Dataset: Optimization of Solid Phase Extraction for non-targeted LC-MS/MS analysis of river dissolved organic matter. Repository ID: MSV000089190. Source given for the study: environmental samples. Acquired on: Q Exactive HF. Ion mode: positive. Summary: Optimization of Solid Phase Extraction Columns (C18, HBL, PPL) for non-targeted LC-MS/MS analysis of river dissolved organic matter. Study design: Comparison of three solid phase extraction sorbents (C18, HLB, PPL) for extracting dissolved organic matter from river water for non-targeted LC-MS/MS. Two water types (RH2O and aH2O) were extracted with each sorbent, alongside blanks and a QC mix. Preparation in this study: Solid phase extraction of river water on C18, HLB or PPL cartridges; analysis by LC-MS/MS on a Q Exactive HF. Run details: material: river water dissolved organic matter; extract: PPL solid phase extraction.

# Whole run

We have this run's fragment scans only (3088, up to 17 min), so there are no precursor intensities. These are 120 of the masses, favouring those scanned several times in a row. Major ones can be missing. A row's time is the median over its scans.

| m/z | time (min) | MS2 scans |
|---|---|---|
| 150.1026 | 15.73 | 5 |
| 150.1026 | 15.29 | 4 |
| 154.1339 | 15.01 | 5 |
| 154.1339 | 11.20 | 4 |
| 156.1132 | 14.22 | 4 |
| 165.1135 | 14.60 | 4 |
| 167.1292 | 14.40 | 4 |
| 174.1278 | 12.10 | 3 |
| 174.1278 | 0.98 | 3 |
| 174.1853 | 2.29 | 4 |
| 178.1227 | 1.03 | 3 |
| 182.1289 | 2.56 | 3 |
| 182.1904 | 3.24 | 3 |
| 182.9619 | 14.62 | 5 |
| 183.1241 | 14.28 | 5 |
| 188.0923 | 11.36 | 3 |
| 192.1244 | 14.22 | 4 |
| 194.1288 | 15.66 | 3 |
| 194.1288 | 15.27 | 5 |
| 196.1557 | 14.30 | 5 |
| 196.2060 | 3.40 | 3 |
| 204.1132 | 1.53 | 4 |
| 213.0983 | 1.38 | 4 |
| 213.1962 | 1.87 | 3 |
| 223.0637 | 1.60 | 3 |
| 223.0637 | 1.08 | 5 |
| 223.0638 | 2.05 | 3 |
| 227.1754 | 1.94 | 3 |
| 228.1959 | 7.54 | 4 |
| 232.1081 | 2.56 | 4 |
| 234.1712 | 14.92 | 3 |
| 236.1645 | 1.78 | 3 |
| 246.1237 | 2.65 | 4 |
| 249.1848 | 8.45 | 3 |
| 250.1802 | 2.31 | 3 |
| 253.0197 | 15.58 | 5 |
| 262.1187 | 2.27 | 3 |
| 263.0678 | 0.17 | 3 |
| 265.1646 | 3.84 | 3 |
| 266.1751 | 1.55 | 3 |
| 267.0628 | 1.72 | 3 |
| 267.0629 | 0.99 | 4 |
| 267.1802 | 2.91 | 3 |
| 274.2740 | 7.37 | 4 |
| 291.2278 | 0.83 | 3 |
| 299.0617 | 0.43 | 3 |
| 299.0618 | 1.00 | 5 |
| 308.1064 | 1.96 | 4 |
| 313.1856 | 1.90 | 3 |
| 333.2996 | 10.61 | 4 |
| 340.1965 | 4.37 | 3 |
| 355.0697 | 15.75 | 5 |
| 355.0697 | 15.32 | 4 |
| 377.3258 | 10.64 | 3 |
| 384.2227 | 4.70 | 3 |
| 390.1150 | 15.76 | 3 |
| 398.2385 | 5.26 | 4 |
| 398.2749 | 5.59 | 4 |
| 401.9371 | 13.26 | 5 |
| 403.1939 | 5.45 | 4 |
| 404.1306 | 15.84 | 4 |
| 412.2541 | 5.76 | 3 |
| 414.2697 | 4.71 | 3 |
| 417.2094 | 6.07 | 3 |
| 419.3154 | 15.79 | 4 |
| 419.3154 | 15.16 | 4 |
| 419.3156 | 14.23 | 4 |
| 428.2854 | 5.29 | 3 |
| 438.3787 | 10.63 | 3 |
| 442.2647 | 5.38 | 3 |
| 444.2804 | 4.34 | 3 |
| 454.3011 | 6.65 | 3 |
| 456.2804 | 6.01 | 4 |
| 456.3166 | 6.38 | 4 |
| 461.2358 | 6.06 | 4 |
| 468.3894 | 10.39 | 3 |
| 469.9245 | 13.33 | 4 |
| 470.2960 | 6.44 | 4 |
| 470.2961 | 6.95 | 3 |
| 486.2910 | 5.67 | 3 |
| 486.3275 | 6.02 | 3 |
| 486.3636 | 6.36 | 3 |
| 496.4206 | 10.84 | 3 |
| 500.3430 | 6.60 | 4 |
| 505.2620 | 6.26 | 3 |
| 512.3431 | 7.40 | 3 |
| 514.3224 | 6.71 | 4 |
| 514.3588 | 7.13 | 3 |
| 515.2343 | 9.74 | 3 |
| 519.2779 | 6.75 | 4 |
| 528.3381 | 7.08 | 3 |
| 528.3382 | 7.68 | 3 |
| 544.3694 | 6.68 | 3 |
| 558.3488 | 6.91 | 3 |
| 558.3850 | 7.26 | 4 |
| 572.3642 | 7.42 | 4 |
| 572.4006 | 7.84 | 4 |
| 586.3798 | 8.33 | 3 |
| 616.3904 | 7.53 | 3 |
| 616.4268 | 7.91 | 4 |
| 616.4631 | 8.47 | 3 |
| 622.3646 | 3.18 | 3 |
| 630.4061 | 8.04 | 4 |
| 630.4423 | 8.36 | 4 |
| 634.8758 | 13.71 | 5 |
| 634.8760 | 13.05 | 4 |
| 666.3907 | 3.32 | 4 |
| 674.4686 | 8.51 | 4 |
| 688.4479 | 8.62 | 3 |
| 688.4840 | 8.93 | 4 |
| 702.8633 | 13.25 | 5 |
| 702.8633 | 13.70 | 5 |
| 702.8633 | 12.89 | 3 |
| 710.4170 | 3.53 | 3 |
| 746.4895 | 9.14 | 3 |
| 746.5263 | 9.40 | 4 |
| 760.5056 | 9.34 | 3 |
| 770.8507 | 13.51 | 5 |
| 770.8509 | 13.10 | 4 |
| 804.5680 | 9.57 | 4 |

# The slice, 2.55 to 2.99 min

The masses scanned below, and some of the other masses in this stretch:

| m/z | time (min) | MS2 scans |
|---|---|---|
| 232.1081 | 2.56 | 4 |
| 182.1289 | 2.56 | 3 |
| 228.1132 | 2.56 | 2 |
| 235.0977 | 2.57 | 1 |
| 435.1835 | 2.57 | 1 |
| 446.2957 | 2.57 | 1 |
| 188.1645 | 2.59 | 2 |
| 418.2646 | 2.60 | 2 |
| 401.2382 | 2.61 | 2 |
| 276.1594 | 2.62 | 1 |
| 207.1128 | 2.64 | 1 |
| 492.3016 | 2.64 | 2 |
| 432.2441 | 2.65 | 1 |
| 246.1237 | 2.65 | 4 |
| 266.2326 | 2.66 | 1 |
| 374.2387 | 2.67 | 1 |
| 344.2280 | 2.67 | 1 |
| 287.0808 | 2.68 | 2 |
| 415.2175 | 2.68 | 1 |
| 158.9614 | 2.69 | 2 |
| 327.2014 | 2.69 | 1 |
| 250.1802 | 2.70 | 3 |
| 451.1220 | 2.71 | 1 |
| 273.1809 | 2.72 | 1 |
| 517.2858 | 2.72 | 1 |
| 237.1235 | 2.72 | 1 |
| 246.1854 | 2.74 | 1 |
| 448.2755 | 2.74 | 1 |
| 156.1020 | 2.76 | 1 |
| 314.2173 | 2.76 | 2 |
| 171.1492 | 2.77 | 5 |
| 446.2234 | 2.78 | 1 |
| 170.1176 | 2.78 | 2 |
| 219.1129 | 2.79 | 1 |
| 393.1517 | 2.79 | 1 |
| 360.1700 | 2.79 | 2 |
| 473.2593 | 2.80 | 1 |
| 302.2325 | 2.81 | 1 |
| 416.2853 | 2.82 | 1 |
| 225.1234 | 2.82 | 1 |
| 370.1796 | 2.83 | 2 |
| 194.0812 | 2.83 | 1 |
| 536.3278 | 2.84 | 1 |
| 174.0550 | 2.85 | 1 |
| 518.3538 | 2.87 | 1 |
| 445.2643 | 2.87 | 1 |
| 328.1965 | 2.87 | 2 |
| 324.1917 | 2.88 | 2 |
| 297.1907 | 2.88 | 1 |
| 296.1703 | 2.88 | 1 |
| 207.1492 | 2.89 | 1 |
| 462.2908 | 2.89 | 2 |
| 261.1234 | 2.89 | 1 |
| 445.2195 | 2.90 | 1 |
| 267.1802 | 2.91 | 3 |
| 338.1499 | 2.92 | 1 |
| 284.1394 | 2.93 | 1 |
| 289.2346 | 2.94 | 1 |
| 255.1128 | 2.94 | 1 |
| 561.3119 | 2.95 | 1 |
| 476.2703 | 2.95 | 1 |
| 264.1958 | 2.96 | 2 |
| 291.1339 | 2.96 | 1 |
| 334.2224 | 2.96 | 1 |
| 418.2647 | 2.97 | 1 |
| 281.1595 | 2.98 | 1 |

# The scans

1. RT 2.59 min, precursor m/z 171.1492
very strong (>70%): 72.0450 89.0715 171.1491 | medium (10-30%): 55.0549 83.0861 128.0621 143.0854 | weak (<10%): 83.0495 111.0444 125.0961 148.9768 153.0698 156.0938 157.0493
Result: C9H19N2O+; most likely C9H18N2O as [M+H]+. No structure assigned. (p = 0.88).
Assigned peaks: m/z 55.0549 C4H7+; m/z 72.0450 C3H6NO+ (C6H13N lost); m/z 83.0495 C5H7O+ (C4H12N2 lost); m/z 83.0861 C6H11+ (C3H8N2O lost); m/z 89.0715 C3H9N2O+ (C6H10 lost); m/z 171.1491 C9H19N2O+ (precursor)
Possible structures for C9H18N2O [M+H]+ (probability): 0.23 3-Cyclohexyl-1,1-dimethylurea, CN(C)C(=O)NC1CCCCC1; 0.77 something else

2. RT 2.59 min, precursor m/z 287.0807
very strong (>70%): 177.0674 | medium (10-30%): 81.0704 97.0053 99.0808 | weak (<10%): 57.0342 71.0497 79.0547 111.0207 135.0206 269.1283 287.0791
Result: [M+H]+ of C9H20O6P2, probably CCC1(COP(C)(=O)OC)COP(C)(=O)OC1. (p = 0.78). Class: Organooxygen compounds.
Assigned peaks: m/z 79.0547 C6H7+; m/z 81.0704 C6H9+; m/z 97.0053 CH6O3P+; m/z 99.0808 C6H11O+; m/z 111.0207 C2H8O3P+; m/z 135.0206 C4H8O3P+; m/z 177.0674 C7H14O3P+ from *CC1(CC)COP(C)(=O)OC1; m/z 287.0791 C9H21O6P2+ (precursor)
Possible structures for C9H20O6P2 [M+H]+ (probability): 0.78 CCC1(COP(C)(=O)OC)COP(C)(=O)OC1; 0.22 something else

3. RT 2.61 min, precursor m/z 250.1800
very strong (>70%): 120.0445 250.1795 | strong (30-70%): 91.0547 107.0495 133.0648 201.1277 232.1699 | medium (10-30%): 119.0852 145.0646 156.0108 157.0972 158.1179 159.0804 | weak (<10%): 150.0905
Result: C15H24NO2+; most likely C15H23NO2 as [M+H]+. No structure assigned. (p = 0.85).
Assigned peaks: m/z 91.0547 C7H7+; m/z 107.0495 C7H7O+; m/z 119.0852 C9H11+; m/z 120.0445 C7H6NO+; m/z 133.0648 C9H9O+; m/z 158.1179 C8H16NO2+ (C7H8 lost); m/z 201.1277 C14H17O+; m/z 232.1699 C15H22NO+ (H2O lost); m/z 250.1795 C15H24NO2+ (precursor)
Possible structures for C15H23NO2 [M+H]+ (probability): 0.37 N,O-Didesvenlafaxine, CNCC(c1ccc(O)cc1)C1(O)CCCCC1; 0.63 something else

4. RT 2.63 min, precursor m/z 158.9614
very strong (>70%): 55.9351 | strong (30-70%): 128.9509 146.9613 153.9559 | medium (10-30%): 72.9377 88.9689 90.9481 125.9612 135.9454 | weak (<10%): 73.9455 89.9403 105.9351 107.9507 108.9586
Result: Likely salt cluster ion. (p = 0.80)

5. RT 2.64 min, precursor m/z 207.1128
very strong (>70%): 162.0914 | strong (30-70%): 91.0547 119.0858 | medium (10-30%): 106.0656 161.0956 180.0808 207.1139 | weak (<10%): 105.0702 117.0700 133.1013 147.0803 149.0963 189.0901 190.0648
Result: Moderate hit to Phenylethylmalonamide, c1cccc(C(CC)(C(N)=O)C(N)=O)c1; C11H14N2O2 as [M+H]+. The formula is firmer than the structure. Compound class: Benzenoids / Benzene and substituted derivatives.
Assigned peaks: m/z 91.0547 C7H7+; m/z 106.0656 C7H8N+; m/z 117.0700 C9H9+ (C2H6N2O2 lost); m/z 119.0858 C9H11+ (C2H4N2O2 lost); m/z 162.0914 C10H12NO+ (CH3NO lost); m/z 207.1139 C11H15N2O2+ (precursor)

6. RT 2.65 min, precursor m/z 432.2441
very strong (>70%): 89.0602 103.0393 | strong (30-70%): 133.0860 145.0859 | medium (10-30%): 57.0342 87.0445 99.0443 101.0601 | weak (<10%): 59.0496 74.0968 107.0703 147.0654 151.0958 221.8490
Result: C17H38NO11+; most likely C17H34O11 as [M+NH4]+. No structure assigned. (p = 0.96).
Assigned peaks: m/z 57.0342 C3H5O+; m/z 59.0496 C3H7O+; m/z 87.0445 C4H7O2+; m/z 89.0602 C4H9O2+; m/z 99.0443 C5H7O2+; m/z 101.0601 C5H9O2+; m/z 103.0393 C4H7O3+; m/z 107.0703 C4H11O3+; m/z 133.0860 C6H13O3+; m/z 145.0859 C7H13O3+; m/z 147.0654 C6H11O4+

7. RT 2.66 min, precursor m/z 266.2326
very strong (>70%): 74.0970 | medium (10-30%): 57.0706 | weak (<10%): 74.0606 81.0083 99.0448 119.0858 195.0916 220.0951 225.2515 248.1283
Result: Fragments with one fitting formula: 74.0970 C4H12N+.

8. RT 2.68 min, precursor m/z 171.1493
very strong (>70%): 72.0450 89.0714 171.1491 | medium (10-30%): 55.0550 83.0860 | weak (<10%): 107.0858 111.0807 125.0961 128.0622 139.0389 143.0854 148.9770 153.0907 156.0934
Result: C9H19N2O+; most likely C9H18N2O as [M+H]+. No structure assigned. (p = 0.89).
Assigned peaks: m/z 55.0550 C4H7+; m/z 72.0450 C3H6NO+ (C6H13N lost); m/z 83.0860 C6H11+ (C3H8N2O lost); m/z 89.0714 C3H9N2O+ (C6H10 lost); m/z 171.1491 C9H19N2O+ (precursor)
Possible structures for C9H18N2O [M+H]+ (probability): 0.23 3-Cyclohexyl-1,1-dimethylurea, CN(C)C(=O)NC1CCCCC1; 0.77 something else

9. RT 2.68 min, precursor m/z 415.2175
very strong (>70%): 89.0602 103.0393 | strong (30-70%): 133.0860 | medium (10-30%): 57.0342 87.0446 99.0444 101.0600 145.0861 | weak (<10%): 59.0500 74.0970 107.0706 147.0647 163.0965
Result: Appears at about the same time as scan 6, and the two masses fit one molecule, C17H34O11, as [M+NH4]+ there and [M+H]+ here. So this ion is probably C17H35O11+.
Assigned peaks: m/z 57.0342 C3H5O+; m/z 59.0500 C3H7O+; m/z 87.0446 C4H7O2+; m/z 89.0602 C4H9O2+; m/z 99.0444 C5H7O2+; m/z 101.0600 C5H9O2+; m/z 103.0393 C4H7O3+; m/z 133.0860 C6H13O3+; m/z 145.0861 C7H13O3+; m/z 147.0647 C6H11O4+

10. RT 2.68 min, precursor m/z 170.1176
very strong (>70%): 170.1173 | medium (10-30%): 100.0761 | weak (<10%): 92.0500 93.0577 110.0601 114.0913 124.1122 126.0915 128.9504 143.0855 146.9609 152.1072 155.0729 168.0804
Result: Composition C9H16NO2+; not identified further. (p = 1.00).
Assigned peaks: m/z 92.0500 C6H6N+; m/z 93.0577 C6H7N+•; m/z 100.0761 C5H10NO+ (C4H6O lost); m/z 110.0601 C6H8NO+ (C3H8O lost); m/z 114.0913 C6H12NO+ (C3H4O lost); m/z 124.1122 C8H14N+ (CH2O2 lost); m/z 126.0915 C7H12NO+ (C2H4O lost); m/z 152.1072 C9H14NO+ (H2O lost); m/z 170.1173 C9H16NO2+ (precursor)

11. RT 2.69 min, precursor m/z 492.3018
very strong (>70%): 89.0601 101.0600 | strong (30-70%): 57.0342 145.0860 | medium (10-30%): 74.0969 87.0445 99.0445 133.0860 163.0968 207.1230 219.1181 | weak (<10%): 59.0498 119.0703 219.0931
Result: C20H46NO12+; most likely C20H42O12 as [M+NH4]+. No structure assigned. (p = 0.98).
Assigned peaks: m/z 57.0342 C3H5O+; m/z 59.0498 C3H7O+; m/z 87.0445 C4H7O2+; m/z 89.0601 C4H9O2+; m/z 99.0445 C5H7O2+; m/z 101.0600 C5H9O2+; m/z 119.0703 C5H11O3+; m/z 133.0860 C6H13O3+; m/z 145.0860 C7H13O3+; m/z 163.0968 C7H15O4+; m/z 207.1230 C9H19O5+; m/z 219.1181 C17H15+
Possible structures for C20H42O12 [M+NH4]+ (probability): 0.14 OCCOCCOCCOCC(O)COCCOCC(O)COCCOCCOCCO (in silico); 0.86 something else

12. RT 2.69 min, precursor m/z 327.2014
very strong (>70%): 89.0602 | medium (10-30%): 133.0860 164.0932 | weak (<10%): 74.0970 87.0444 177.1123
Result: C14H30O8, seen as [M+H]+; assigned to heptaethylene glycol, OCCOCCOCCOCCOCCOCCOCCO. (p = 0.97). Class: Organooxygen compounds.
Assigned peaks: m/z 89.0602 C4H9O2+ from *CCOCCO; m/z 133.0860 C6H13O3+ from *CCOCCOCCO
Possible structures for C14H30O8 [M+H]+ (probability): 0.97 heptaethylene glycol, OCCOCCOCCOCCOCCOCCOCCO; 0.03 something else

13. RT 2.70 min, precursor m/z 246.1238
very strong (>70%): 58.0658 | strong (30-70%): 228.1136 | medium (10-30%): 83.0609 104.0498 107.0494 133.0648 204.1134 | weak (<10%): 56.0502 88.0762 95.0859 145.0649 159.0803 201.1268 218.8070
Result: [M+H]+ of C13H15N3O2; best candidate, uncertain: 4-Acetamidoantipyrine, CC(=O)Nc1c(C)n(C)n(-c2ccccc2)c1=O. (p = 0.59). Class: Azoles.
Assigned peaks: m/z 56.0502 C3H6N+; m/z 58.0658 C3H8N+; m/z 83.0609 C4H7N2+; m/z 104.0498 C7H6N+; m/z 107.0494 C7H7O+; m/z 133.0648 C9H9O+; m/z 204.1134 C11H14N3O+ (C2H2O lost); m/z 228.1136 C13H14N3O+ (H2O lost)
Possible structures for C13H15N3O2 [M+H]+ (probability): 0.59 4-Acetamidoantipyrine, CC(=O)Nc1c(C)n(C)n(-c2ccccc2)c1=O; 0.41 something else

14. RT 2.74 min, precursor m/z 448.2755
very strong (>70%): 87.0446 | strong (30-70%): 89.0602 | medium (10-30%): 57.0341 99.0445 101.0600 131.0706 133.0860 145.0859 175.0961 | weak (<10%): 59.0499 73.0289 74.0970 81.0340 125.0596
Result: C18H42NO11+; most likely C18H38O11 as [M+NH4]+. No structure assigned. (p = 0.96).
Assigned peaks: m/z 57.0341 C3H5O+; m/z 59.0499 C3H7O+; m/z 73.0289 C3H5O2+; m/z 81.0340 C5H5O+; m/z 87.0446 C4H7O2+; m/z 89.0602 C4H9O2+; m/z 99.0445 C5H7O2+; m/z 101.0600 C5H9O2+; m/z 125.0596 C7H9O2+; m/z 131.0706 C6H11O3+; m/z 133.0860 C6H13O3+; m/z 145.0859 C7H13O3+; m/z 175.0961 C8H15O4+

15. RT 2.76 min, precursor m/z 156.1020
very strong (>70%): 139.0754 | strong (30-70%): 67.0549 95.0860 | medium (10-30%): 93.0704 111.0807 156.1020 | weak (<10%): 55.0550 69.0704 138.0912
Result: Composition C8H14NO2+; not identified further. (p = 0.99).
Assigned peaks: m/z 55.0550 C4H7+; m/z 67.0549 C5H7+ (C3H7NO2 lost); m/z 93.0704 C7H9+ (CH5NO2 lost); m/z 95.0860 C7H11+ (CH3NO2 lost); m/z 111.0807 C7H11O+ (CH3NO lost); m/z 139.0754 C8H11O2+ (NH3 lost); m/z 156.1020 C8H14NO2+ (precursor)

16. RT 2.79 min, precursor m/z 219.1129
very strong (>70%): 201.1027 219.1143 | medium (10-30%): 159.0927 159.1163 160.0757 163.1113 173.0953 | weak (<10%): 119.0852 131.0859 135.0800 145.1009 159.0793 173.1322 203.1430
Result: C12H15N2O2+; most likely C12H14N2O2 as [M+H]+. No structure assigned. (p = 0.87).
Assigned peaks: m/z 119.0852 C9H11+; m/z 131.0859 C10H11+ (C2H4N2O2 lost); m/z 135.0800 C9H11O+ (C3H4N2O lost); m/z 145.1009 C11H13+ (CH2N2O2 lost); m/z 159.0927 C10H11N2+ (C2H4O2 lost); m/z 160.0757 C10H10NO+ (C2H5NO lost); m/z 163.1113 C11H15O+ (CN2O lost); m/z 201.1027 C12H13N2O+ (H2O lost); m/z 219.1143 C12H15N2O2+ (precursor)

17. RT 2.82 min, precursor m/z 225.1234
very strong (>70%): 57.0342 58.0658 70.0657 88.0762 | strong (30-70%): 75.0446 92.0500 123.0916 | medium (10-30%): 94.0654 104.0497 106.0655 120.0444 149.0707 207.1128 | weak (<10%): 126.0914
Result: C11H17N2O3+; most likely C11H16N2O3 as [M+H]+. No structure assigned. (p = 0.92).
Assigned peaks: m/z 57.0342 C3H5O+; m/z 58.0658 C3H8N+; m/z 70.0657 C4H8N+; m/z 75.0446 C3H7O2+; m/z 88.0762 C4H10NO+; m/z 92.0500 C6H6N+; m/z 94.0654 C6H8N+; m/z 104.0497 C7H6N+; m/z 106.0655 C7H8N+; m/z 120.0444 C7H6NO+; m/z 123.0916 C7H11N2+; m/z 126.0914 C7H12NO+ (C4H5NO2 lost); m/z 149.0707 C8H9N2O+ (C3H8O2 lost); m/z 207.1128 C11H15N2O2+ (H2O lost)

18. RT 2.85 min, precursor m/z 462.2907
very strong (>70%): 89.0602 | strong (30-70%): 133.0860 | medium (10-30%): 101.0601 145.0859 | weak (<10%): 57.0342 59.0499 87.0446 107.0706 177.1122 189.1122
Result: C19H44NO11+; most likely C19H40O11 as [M+NH4]+. No structure assigned. (p = 0.99). Class: Glycerolipids.
Assigned peaks: m/z 57.0342 C3H5O+; m/z 87.0446 C4H7O2+; m/z 89.0602 C4H9O2+; m/z 101.0601 C5H9O2+; m/z 133.0860 C6H13O3+; m/z 145.0859 C7H13O3+; m/z 189.1122 C9H17O4+
Possible structures for C19H40O11 [M+NH4]+ (probability): 0.06 OCCOCCOCCOCCOCC(O)COCCOCCOCCOCCO (in silico); 0.05 OCCOCCOCCOCCOCCOCC(O)COCCOCCOCCO (in silico); 0.89 something else

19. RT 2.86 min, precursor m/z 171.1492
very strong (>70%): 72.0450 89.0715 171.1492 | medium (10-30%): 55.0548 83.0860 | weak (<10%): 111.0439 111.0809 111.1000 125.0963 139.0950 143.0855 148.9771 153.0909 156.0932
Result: C9H19N2O+; most likely C9H18N2O as [M+H]+. No structure assigned. (p = 0.90).
Assigned peaks: m/z 55.0548 C4H7+; m/z 72.0450 C3H6NO+ (C6H13N lost); m/z 83.0860 C6H11+ (C3H8N2O lost); m/z 89.0715 C3H9N2O+ (C6H10 lost); m/z 171.1492 C9H19N2O+ (precursor)
Possible structures for C9H18N2O [M+H]+ (probability): 0.24 3-Cyclohexyl-1,1-dimethylurea, CN(C)C(=O)NC1CCCCC1; 0.76 something else

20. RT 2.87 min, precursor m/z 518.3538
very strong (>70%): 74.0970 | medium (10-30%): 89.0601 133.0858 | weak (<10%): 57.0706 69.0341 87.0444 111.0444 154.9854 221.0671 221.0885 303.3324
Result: Fragments with one fitting formula: 133.0858 C6H13O3+, 89.0601 C4H9O2+, 74.0970 C4H12N+.

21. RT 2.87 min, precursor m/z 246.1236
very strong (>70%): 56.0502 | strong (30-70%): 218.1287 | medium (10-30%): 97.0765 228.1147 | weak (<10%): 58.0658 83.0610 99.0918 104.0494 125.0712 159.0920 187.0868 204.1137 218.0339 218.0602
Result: [M+H]+ of C13H15N3O2; best candidate, uncertain: Cc1c(N(C)C=O)c(=O)n(-c2ccccc2)n1C. (p = 0.63). Class: Azoles.
Assigned peaks: m/z 56.0502 C3H6N+; m/z 58.0658 C3H8N+; m/z 83.0610 C4H7N2+; m/z 97.0765 C5H9N2+; m/z 99.0918 C5H11N2+; m/z 104.0494 C7H6N+; m/z 125.0712 C6H9N2O+; m/z 159.0920 C10H11N2+ (C3H5NO2 lost); m/z 187.0868 C11H11N2O+ (C2H5NO lost); m/z 204.1137 C11H14N3O+ (C2H2O lost); m/z 218.1287 C12H16N3O+ (CO lost)
Possible structures for C13H15N3O2 [M+H]+ (probability): 0.63 Cc1c(N(C)C=O)c(=O)n(-c2ccccc2)n1C; 0.03 CN(C)c1c(C=O)n(C)n(-c2ccccc2)c1=O; 0.34 something else

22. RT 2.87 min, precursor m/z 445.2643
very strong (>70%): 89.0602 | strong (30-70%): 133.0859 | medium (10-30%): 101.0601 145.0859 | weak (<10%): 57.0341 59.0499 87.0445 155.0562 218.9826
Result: Comes out with scan 18, and the two masses fit one molecule, C19H40O11, as [M+NH4]+ there and [M+H]+ here. That would make the ion C19H41O11+.
Assigned peaks: m/z 57.0341 C3H5O+; m/z 87.0445 C4H7O2+; m/z 89.0602 C4H9O2+; m/z 101.0601 C5H9O2+; m/z 133.0859 C6H13O3+; m/z 145.0859 C7H13O3+; m/z 155.0562 C4H11O6+

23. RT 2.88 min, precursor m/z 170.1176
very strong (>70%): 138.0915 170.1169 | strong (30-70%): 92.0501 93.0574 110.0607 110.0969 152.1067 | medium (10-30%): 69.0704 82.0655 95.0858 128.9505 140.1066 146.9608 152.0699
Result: C9H16NO2+; most likely C9H15NO2 as [M+H]+. No structure assigned. (p = 0.84).
Assigned peaks: m/z 69.0704 C5H9+; m/z 82.0655 C5H8N+ (C4H8O2 lost); m/z 92.0501 C6H6N+; m/z 93.0574 C6H7N+•; m/z 95.0858 C7H11+ (C2H5NO2 lost); m/z 110.0607 C6H8NO+ (C3H8O lost); m/z 110.0969 C7H12N+ (C2H4O2 lost); m/z 138.0915 C8H12NO+ (CH4O lost); m/z 140.1066 C8H14NO+ (CH2O lost); m/z 152.1067 C9H14NO+ (H2O lost); m/z 170.1169 C9H16NO2+ (precursor)

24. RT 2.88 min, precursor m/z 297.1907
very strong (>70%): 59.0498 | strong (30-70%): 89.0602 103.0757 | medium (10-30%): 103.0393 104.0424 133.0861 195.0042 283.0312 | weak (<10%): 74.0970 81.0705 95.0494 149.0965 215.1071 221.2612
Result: [M+H]+ of C13H28O7; best candidate, uncertain: hexaethylene glycol monomethyl ether, COCCOCCOCCOCCOCCOCCO. (p = 0.69).
Assigned peaks: m/z 59.0498 C3H7O+; m/z 81.0705 C6H9+; m/z 89.0602 C4H9O2+; m/z 95.0494 C6H7O+; m/z 103.0393 C4H7O3+; m/z 103.0757 C5H11O2+; m/z 133.0861 C6H13O3+; m/z 149.0965 C10H13O+
Possible structures for C13H28O7 [M+H]+ (probability): 0.69 hexaethylene glycol monomethyl ether, COCCOCCOCCOCCOCCOCCO; 0.31 something else

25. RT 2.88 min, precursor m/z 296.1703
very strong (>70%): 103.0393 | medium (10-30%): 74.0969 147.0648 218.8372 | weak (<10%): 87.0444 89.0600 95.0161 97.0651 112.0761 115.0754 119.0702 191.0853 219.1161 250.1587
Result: Composition C12H26NO7+; not identified further. (p = 0.99).
Assigned peaks: m/z 87.0444 C4H7O2+; m/z 97.0651 C6H9O+; m/z 103.0393 C4H7O3+; m/z 115.0754 C6H11O2+; m/z 119.0702 C5H11O3+; m/z 147.0648 C6H11O4+

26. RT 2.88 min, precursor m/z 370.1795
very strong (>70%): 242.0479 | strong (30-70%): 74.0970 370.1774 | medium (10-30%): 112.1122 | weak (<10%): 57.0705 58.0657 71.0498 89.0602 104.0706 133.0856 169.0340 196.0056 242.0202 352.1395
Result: Tentative formulas, best first: C17H28N3O4S+, score 0.46. Fragments with one fitting formula: 112.1122 C7H14N+, 74.0970 C4H12N+.

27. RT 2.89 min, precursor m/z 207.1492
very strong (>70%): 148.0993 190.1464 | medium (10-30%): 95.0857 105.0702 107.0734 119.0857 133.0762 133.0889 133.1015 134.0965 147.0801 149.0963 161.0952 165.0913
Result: C12H19N2O+; most likely C12H18N2O as [M+H]+. No structure assigned. (p = 0.92).
Assigned peaks: m/z 95.0857 C7H11+; m/z 105.0702 C8H9+; m/z 107.0734 C7H9N+•; m/z 119.0857 C9H11+ (C3H8N2O lost); m/z 133.0762 C8H9N2+ (C4H10O lost); m/z 133.1015 C10H13+ (C2H6N2O lost); m/z 134.0965 C9H12N+ (C3H7NO lost); m/z 147.0801 C10H11O+ (C2H8N2 lost); m/z 148.0993 C9H12N2+•; m/z 149.0963 C10H13O+ (C2H6N2 lost); m/z 190.1464 C12H18N2+•
Possible structures for C12H18N2O [M+H]+ (probability): 0.24 CCCCc1ccc(N=CNO)c(C)c1; 0.04 1-[4-(dimethylamino)phenyl]-N-propan-2-ylmethanimine oxide, CC(C)[N+]([O-])=Cc1ccc(N(C)C)cc1; 0.72 something else

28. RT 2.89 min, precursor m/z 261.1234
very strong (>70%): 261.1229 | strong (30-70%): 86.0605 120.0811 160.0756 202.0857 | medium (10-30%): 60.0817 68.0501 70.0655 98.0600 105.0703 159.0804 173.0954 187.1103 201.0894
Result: C14H17N2O3+; most likely C14H16N2O3 as [M+H]+. No structure assigned. (p = 0.79).
Assigned peaks: m/z 60.0817 C3H10N+; m/z 68.0501 C4H6N+; m/z 70.0655 C4H8N+; m/z 86.0605 C4H8NO+; m/z 98.0600 C5H8NO+; m/z 105.0703 C8H9+; m/z 120.0811 C8H10N+; m/z 159.0804 C11H11O+; m/z 160.0756 C10H10NO+; m/z 173.0954 C12H13O+ (C2H4N2O2 lost); m/z 202.0857 C12H12NO2+ (C2H5NO lost); m/z 261.1229 C14H17N2O3+ (precursor)

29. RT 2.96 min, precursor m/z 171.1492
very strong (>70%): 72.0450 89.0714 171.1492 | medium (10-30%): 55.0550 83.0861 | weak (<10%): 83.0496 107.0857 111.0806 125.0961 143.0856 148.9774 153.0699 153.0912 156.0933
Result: Tentatively 3-Cyclohexyl-1,1-dimethylurea, CN(C)C(=O)NC1CCCCC1 or a related isomer (C9H18N2O, [M+H]+). (p = 0.56).
Assigned peaks: m/z 55.0550 C4H7+; m/z 72.0450 C3H6NO+ (C6H13N lost); m/z 83.0861 C6H11+ (C3H8N2O lost); m/z 89.0714 C3H9N2O+ (C6H10 lost); m/z 111.0806 C7H11O+ (C2H8N2 lost); m/z 125.0961 C8H13O+ (CH6N2 lost); m/z 171.1492 C9H19N2O+ (precursor)
Possible structures for C9H18N2O [M+H]+ (probability): 0.32 3-Cyclohexyl-1,1-dimethylurea, CN(C)C(=O)NC1CCCCC1; 0.68 something else

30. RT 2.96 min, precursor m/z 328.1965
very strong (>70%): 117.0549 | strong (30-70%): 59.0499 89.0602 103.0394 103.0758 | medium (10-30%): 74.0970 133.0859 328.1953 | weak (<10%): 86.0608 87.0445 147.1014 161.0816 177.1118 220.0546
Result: [M+NH4]+ of C13H26O8; best candidate, uncertain: COC(=O)COCCOCCOCCOCCOCCO. (p = 0.68).
Assigned peaks: m/z 59.0499 C3H7O+; m/z 87.0445 C4H7O2+; m/z 89.0602 C4H9O2+; m/z 103.0394 C4H7O3+; m/z 103.0758 C5H11O2+; m/z 117.0549 C5H9O3+; m/z 133.0859 C6H13O3+; m/z 147.1014 C7H15O3+; m/z 161.0816 C7H13O4+; m/z 177.1118 C8H17O4+; m/z 328.1953 C13H30NO8+ (precursor)
Possible structures for C13H26O8 [M+NH4]+ (probability): 0.68 COC(=O)COCCOCCOCCOCCOCCO; 0.32 something else

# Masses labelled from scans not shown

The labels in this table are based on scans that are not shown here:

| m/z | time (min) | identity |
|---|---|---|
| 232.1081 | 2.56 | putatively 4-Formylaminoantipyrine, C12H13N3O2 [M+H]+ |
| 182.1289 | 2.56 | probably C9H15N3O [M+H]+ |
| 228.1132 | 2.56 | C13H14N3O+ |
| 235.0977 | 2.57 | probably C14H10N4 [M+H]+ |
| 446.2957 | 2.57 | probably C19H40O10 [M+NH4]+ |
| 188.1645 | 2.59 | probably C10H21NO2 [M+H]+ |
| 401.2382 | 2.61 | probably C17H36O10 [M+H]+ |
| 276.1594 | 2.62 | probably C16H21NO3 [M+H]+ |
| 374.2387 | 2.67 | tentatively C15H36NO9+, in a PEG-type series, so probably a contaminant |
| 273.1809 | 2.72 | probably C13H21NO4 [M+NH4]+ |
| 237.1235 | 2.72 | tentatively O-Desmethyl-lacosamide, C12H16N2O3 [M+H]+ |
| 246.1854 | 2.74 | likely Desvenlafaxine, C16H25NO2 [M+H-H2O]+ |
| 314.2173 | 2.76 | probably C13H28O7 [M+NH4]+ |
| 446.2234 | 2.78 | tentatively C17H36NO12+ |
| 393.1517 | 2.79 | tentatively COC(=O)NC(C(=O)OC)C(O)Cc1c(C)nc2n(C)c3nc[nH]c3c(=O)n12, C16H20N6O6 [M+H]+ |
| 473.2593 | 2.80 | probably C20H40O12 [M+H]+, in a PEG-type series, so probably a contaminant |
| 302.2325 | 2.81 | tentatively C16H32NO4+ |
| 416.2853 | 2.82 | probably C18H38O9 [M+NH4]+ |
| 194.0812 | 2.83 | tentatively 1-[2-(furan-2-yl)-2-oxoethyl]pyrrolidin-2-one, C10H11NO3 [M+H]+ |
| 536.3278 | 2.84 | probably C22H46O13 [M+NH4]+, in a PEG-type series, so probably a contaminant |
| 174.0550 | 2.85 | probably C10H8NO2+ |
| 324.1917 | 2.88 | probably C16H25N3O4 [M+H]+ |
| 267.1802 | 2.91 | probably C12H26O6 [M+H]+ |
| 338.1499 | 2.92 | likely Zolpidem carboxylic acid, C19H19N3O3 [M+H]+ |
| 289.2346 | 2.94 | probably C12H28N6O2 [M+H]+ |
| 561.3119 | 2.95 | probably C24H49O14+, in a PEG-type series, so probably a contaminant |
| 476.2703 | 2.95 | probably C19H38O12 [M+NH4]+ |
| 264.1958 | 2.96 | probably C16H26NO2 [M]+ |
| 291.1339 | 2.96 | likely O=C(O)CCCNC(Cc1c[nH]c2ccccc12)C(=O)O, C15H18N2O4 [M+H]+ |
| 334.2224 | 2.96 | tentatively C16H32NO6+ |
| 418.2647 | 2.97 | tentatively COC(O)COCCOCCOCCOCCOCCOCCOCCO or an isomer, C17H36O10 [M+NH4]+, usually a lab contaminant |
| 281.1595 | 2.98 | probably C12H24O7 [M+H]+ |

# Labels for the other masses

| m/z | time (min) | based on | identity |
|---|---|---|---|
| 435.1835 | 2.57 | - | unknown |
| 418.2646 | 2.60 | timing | probably [M+NH4]+ of the molecule that gives 401.2382 (C17H36O10) |
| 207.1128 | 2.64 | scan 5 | tentatively Phenylethylmalonamide or an isomer, C11H14N2O2 [M+H]+ |
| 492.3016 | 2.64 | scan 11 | probably C20H42O12 [M+NH4]+, in a PEG-type series, so probably a contaminant |
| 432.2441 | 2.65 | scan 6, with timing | probably [M+NH4]+ of the molecule that gives 415.2175 (C17H34O11) |
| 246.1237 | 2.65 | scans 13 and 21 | tentatively 4-Acetamidoantipyrine, C13H15N3O2 [M+H]+ |
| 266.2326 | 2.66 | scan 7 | unknown |
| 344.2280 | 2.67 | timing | probably [M+NH4]+ of the molecule that gives 327.2014 (heptaethylene glycol), usually a lab contaminant |
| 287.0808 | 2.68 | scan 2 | likely CCC1(COP(C)(=O)OC)COP(C)(=O)OC1, C9H20O6P2 [M+H]+, usually a lab contaminant |
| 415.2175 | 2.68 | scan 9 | probably C17H34O11 [M+H]+ |
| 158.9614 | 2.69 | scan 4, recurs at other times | probably a salt cluster ion (perhaps background, or a peak's tail) |
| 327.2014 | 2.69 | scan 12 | heptaethylene glycol, C14H30O8 [M+H]+, usually a lab contaminant |
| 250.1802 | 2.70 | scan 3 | probably C15H23NO2 [M+H]+ |
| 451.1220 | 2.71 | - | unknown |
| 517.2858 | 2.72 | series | probably a PEG-type polymer or detergent, in a series 44.026 Da apart in neutral mass |
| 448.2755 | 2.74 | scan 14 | probably C18H38O11 [M+NH4]+, in a PEG-type series, so probably a contaminant |
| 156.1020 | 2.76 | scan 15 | C8H14NO2+ |
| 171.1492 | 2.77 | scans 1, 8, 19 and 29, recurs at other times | tentatively 3-Cyclohexyl-1,1-dimethylurea or an isomer, C9H18N2O [M+H]+ (perhaps background, or a peak's tail) |
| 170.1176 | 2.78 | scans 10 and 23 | probably C9H15NO2 [M+H]+ |
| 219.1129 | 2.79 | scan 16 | probably C12H14N2O2 [M+H]+ |
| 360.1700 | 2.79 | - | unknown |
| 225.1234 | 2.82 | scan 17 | probably C11H16N2O3 [M+H]+ |
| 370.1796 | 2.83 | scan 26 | unknown |
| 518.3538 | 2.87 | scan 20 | unknown |
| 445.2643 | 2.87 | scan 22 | probably C19H40O11 [M+H]+ |
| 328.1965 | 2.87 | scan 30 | tentatively COC(=O)COCCOCCOCCOCCOCCO, C13H26O8 [M+NH4]+, usually a lab contaminant |
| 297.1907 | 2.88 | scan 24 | tentatively hexaethylene glycol monomethyl ether, C13H28O7 [M+H]+, usually a lab contaminant |
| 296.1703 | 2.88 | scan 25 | C12H26NO7+ |
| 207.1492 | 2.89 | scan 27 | probably C12H18N2O [M+H]+ |
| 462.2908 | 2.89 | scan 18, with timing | probably [M+NH4]+ of the molecule that gives 445.2643 (C19H40O11) |
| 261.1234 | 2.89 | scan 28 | probably C14H16N2O3 [M+H]+ |
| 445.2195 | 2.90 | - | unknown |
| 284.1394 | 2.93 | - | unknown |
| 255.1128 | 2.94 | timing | probably [M+H-2H2O]+ of the molecule that gives 291.1339 (likely O=C(O)CCCNC(Cc1c[nH]c2ccccc12)C(=O)O) |

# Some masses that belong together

- At 2.61 min, 2 masses probably come from one molecule, C17H36O10: 401.2382 [M+H]+ and 418.2646 [M+NH4]+.
- At 2.68 min, 2 masses probably come from one molecule, C17H34O11: 415.2175 [M+H]+ and 432.2441 [M+NH4]+.
- At 2.69 min, 2 masses probably come from one molecule, heptaethylene glycol (C14H30O8), usually a lab contaminant: 327.2014 [M+H]+ and 344.2280 [M+NH4]+.
- At 2.87 min, 2 masses probably come from one molecule, C19H40O11: 445.2643 [M+H]+ and 462.2908 [M+NH4]+.
- At 2.96 min, 2 masses probably come from one molecule, likely O=C(O)CCCNC(Cc1c[nH]c2ccccc12)C(=O)O (C15H18N2O4): 291.1339 [M+H]+ and 255.1128 [M+H-2H2O]+.